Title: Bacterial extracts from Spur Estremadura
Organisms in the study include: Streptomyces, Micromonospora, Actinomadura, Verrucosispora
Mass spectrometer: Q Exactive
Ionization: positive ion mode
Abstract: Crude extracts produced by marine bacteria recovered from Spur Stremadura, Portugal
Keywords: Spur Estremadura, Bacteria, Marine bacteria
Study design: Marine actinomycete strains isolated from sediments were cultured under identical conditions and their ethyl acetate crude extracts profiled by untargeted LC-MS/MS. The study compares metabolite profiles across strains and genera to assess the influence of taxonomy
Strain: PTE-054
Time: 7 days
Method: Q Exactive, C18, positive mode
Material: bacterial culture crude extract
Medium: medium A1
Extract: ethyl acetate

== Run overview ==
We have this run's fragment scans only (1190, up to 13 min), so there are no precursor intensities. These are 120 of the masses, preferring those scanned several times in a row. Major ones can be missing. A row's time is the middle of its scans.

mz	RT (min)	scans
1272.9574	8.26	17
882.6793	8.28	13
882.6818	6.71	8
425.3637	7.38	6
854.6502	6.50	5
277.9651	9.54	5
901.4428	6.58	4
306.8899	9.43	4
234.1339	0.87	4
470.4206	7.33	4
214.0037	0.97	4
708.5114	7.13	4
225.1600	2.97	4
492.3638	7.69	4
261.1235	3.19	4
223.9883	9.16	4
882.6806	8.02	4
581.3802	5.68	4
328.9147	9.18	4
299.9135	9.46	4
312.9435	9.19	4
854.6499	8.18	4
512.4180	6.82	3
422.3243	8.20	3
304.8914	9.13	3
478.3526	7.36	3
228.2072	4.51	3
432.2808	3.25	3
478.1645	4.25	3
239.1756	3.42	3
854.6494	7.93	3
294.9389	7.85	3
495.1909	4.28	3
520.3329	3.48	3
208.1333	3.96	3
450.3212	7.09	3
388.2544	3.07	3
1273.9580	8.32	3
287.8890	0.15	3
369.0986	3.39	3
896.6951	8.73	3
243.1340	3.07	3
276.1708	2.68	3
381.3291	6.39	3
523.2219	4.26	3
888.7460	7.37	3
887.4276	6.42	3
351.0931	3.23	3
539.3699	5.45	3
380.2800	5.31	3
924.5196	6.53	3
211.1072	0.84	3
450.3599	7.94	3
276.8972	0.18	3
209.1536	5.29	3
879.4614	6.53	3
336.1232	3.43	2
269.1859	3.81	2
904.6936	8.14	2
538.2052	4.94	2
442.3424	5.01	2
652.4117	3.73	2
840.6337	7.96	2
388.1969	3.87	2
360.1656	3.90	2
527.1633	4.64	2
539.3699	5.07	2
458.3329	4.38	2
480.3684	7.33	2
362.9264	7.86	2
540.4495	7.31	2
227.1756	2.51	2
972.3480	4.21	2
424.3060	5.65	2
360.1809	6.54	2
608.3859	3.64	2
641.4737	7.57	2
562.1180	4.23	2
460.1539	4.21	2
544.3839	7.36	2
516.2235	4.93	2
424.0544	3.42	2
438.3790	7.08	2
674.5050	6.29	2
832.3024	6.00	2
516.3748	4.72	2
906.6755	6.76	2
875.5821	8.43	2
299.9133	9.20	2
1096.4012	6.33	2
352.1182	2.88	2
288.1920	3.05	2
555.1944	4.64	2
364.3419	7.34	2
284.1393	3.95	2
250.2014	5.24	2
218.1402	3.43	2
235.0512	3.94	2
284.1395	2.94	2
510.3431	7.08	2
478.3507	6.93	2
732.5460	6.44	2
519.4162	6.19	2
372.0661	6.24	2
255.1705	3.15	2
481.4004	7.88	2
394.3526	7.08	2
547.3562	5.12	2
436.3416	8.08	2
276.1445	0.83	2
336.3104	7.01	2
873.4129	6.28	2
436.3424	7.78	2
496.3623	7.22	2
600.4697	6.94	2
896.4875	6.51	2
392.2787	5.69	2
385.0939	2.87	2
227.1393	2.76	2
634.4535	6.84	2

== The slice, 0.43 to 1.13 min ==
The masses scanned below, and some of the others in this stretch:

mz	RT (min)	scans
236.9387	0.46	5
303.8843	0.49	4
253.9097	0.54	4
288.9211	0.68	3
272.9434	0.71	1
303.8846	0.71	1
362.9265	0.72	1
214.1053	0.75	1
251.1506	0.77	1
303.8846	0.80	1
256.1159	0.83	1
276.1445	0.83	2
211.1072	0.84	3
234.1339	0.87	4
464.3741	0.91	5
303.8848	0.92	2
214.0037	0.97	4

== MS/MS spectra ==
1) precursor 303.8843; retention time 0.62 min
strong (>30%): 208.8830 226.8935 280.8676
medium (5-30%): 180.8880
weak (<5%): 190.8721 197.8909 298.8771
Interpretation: Reads as inorganic or metal-containing ion.

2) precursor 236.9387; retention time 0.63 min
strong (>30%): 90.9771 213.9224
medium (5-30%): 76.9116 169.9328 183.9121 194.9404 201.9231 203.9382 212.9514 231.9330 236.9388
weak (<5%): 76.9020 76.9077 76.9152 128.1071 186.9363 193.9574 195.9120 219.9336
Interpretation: Reads as inorganic or metal-containing ion.

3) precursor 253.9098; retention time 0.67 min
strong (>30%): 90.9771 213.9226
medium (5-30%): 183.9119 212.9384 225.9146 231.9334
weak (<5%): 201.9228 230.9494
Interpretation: Reads as inorganic or metal-containing ion.

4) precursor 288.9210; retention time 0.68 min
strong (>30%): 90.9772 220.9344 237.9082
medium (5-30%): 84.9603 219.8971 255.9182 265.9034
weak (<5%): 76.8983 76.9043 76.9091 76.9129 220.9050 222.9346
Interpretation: Reads as inorganic or metal-containing ion.

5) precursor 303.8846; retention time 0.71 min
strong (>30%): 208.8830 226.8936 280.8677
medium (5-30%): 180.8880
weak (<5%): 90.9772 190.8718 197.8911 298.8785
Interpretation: Reads as inorganic or metal-containing ion.

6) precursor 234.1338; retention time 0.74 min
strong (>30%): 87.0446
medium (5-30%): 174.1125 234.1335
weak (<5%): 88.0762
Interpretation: [M+H]+ of C10H19NO5; best candidate, uncertain: 2-[2-acetyloxyethyl(2-hydroxyethyl)amino]ethyl acetate, CC(=O)OCCN(CCO)CCOC(C)=O. Likely class: Carboxylic acids and derivatives.
Fragment ions:
- m/z 87.0446 C4H7O2+
- m/z 174.1125 C8H16NO3+ (C2H4O2 lost)
- m/z 234.1335 precursor
Ranked candidates for C10H19NO5 [M+H]+:
- 2-[2-acetyloxyethyl(2-hydroxyethyl)amino]ethyl acetate, CC(=O)OCCN(CCO)CCOC(C)=O 0.64
- something else 0.36

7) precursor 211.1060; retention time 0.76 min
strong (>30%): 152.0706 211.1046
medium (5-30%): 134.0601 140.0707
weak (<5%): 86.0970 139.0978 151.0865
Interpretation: By mass alone: 152.0706 C8H10NO2+, 140.0707 C7H10NO2+.

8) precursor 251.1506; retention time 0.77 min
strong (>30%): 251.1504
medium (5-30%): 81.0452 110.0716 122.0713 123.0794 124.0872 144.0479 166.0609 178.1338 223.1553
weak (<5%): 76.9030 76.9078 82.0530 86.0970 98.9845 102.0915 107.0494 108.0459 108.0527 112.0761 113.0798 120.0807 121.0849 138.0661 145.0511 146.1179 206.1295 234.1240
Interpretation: Ion formula probably C12H19N4O2+.
Fragment ions:
- m/z 81.0452 C4H5N2+
- m/z 86.0970 C5H12N+
- m/z 102.0915 C5H12NO+
- m/z 107.0494 C7H7O+
- m/z 110.0716 C5H8N3+
- m/z 120.0807 C8H10N+
- m/z 122.0713 C6H8N3+
- m/z 123.0794 C6H9N3+•
- m/z 124.0872 C6H10N3+
- m/z 138.0661 C6H8N3O+
- m/z 146.1179 C7H16NO2+
- m/z 166.0609 C7H8N3O2+ (C5H11N lost)
- m/z 178.1338 C10H16N3+ (C2H3NO2 lost)
- m/z 206.1295 C11H16N3O+ (CH3NO lost)
- m/z 223.1553 C11H19N4O+ (CO lost)
- m/z 234.1240 C12H16N3O2+ (NH3 lost)
- m/z 251.1504 precursor

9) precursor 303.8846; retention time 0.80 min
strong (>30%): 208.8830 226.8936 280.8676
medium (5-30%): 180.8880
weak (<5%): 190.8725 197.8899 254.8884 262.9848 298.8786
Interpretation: Reads as inorganic or metal-containing ion.

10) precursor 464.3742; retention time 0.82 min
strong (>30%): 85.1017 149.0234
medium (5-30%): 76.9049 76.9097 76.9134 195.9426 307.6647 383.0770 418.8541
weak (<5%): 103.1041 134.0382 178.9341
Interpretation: Ion C28H50NO4+, likely [M+NH4]+ of C28H46O4; structure open. Likely class: Benzene and substituted derivatives.
Fragment ions:
- m/z 85.1017 C6H13+
- m/z 149.0234 C8H5O3+
Ranked candidates for C28H46O4 [M+NH4]+:
- Didecyl phthalate, CCCCCCCCCCOC(=O)c1ccccc1C(=O)OCCCCCCCCCC 0.23
- 2-(15-methyl-6-propylhexadecan-7-yl)oxycarbonylbenzoic acid, CCCCCC(CCC)C(CCCCCCCC(C)C)OC(=O)c1ccccc1C(=O)O 0.03
- something else 0.74

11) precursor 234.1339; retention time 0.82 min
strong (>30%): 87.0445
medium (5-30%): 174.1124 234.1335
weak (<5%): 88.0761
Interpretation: [M+H]+ of C10H19NO5; best candidate, uncertain: 2-[2-acetyloxyethyl(2-hydroxyethyl)amino]ethyl acetate, CC(=O)OCCN(CCO)CCOC(C)=O. Likely class: Carboxylic acids and derivatives.
Fragment ions:
- m/z 87.0445 C4H7O2+
- m/z 174.1124 C8H16NO3+ (C2H4O2 lost)
- m/z 234.1335 precursor
Ranked candidates for C10H19NO5 [M+H]+:
- 2-[2-acetyloxyethyl(2-hydroxyethyl)amino]ethyl acetate, CC(=O)OCCN(CCO)CCOC(C)=O 0.64
- something else 0.36

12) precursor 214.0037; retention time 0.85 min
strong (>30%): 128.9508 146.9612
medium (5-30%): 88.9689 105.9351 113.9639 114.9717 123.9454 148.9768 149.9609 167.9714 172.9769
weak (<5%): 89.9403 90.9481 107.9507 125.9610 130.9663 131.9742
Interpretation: Reads as inorganic or metal-containing ion.

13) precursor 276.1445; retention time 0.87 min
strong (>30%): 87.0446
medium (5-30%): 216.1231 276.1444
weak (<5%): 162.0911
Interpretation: [M+H]+ of C12H21NO6, probably 2-[bis(2-acetyloxyethyl)amino]ethyl acetate, CC(=O)OCCN(CCOC(C)=O)CCOC(C)=O. Likely class: Carboxylic acids and derivatives.
Fragment ions:
- m/z 87.0446 C4H7O2+ (piece *CCOC(C)=O)
- m/z 162.0911 C10H12NO+
- m/z 216.1231 C10H18NO4+ (piece *CCN(CCOC(C)=O)CCOC(C)=O)
- m/z 276.1444 precursor
Ranked candidates for C12H21NO6 [M+H]+:
- 2-[bis(2-acetyloxyethyl)amino]ethyl acetate, CC(=O)OCCN(CCOC(C)=O)CCOC(C)=O 0.76
- something else 0.24

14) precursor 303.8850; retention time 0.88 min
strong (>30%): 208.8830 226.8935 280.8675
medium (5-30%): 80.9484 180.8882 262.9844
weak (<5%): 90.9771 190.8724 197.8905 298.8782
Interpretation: Reads as inorganic or metal-containing ion.

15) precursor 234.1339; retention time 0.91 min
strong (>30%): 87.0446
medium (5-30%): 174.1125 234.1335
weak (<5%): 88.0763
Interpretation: [M+H]+ of C10H19NO5; best candidate, uncertain: 2-[2-acetyloxyethyl(2-hydroxyethyl)amino]ethyl acetate, CC(=O)OCCN(CCO)CCOC(C)=O. Likely class: Carboxylic acids and derivatives.
Fragment ions:
- m/z 87.0446 C4H7O2+
- m/z 174.1125 C8H16NO3+ (C2H4O2 lost)
- m/z 234.1335 precursor
Ranked candidates for C10H19NO5 [M+H]+:
- 2-[2-acetyloxyethyl(2-hydroxyethyl)amino]ethyl acetate, CC(=O)OCCN(CCO)CCOC(C)=O 0.64
- something else 0.36

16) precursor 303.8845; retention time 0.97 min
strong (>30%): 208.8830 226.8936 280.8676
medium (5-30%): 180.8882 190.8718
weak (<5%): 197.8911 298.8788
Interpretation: Reads as inorganic or metal-containing ion.

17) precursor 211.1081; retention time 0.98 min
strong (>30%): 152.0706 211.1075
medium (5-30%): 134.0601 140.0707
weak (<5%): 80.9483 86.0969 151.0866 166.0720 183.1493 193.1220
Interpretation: [M+H]+ of C10H14N2O3; best candidate, uncertain: CC(=O)NCc1c(CO)cnc(C)c1O.
Fragment ions:
- m/z 86.0969 C5H12N+
- m/z 134.0601 C8H8NO+ (C2H7NO2 lost)
- m/z 140.0707 C7H10NO2+ (C3H5NO lost)
- m/z 152.0706 C8H10NO2+ (C2H5NO lost)
- m/z 211.1075 precursor
Ranked candidates for C10H14N2O3 [M+H]+:
- CC(=O)NCc1c(CO)cnc(C)c1O 0.53
- something else 0.47

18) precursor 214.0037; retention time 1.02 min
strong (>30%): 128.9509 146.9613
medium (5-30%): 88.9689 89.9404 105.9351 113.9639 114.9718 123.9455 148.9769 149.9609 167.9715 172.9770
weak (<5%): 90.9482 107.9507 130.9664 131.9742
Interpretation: Reads as inorganic or metal-containing ion.

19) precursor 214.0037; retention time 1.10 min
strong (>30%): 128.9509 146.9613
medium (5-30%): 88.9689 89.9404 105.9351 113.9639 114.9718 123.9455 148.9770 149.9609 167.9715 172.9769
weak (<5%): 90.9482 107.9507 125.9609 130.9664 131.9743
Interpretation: Reads as inorganic or metal-containing ion.

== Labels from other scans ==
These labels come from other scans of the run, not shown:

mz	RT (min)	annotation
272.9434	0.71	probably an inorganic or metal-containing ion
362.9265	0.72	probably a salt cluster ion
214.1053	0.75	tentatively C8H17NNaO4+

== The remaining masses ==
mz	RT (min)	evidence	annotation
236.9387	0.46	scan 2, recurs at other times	probably an inorganic or metal-containing ion (perhaps background, or a peak's tail)
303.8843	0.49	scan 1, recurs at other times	probably an inorganic or metal-containing ion (perhaps background, or a peak's tail)
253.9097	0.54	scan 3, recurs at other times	probably an inorganic or metal-containing ion (perhaps background, or a peak's tail)
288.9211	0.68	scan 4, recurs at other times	probably an inorganic or metal-containing ion (perhaps background, or a peak's tail)
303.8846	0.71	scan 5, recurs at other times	probably an inorganic or metal-containing ion (perhaps background, or a peak's tail)
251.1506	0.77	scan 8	tentatively C12H19N4O2+
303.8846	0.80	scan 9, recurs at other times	probably an inorganic or metal-containing ion (perhaps background, or a peak's tail)
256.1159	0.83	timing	probably [M+Na]+ of the molecule that gives 234.1339 (C10H19NO5)
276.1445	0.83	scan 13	likely 2-[bis(2-acetyloxyethyl)amino]ethyl acetate, C12H21NO6 [M+H]+, usually a lab contaminant
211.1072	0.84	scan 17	tentatively CC(=O)NCc1c(CO)cnc(C)c1O, C10H14N2O3 [M+H]+
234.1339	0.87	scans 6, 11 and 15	tentatively 2-[2-acetyloxyethyl(2-hydroxyethyl)amino]ethyl acetate, C10H19NO5 [M+H]+
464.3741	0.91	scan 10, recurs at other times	probably C28H46O4 [M+NH4]+ (perhaps background, or a peak's tail)
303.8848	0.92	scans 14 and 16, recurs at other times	probably an inorganic or metal-containing ion (perhaps background, or a peak's tail)
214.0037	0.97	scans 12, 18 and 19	probably an inorganic or metal-containing ion

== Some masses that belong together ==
- At 0.87 min, 2 masses probably come from one molecule, tentatively 2-[2-acetyloxyethyl(2-hydroxyethyl)amino]ethyl acetate (C10H19NO5): 234.1339 [M+H]+ and 256.1159 [M+Na]+.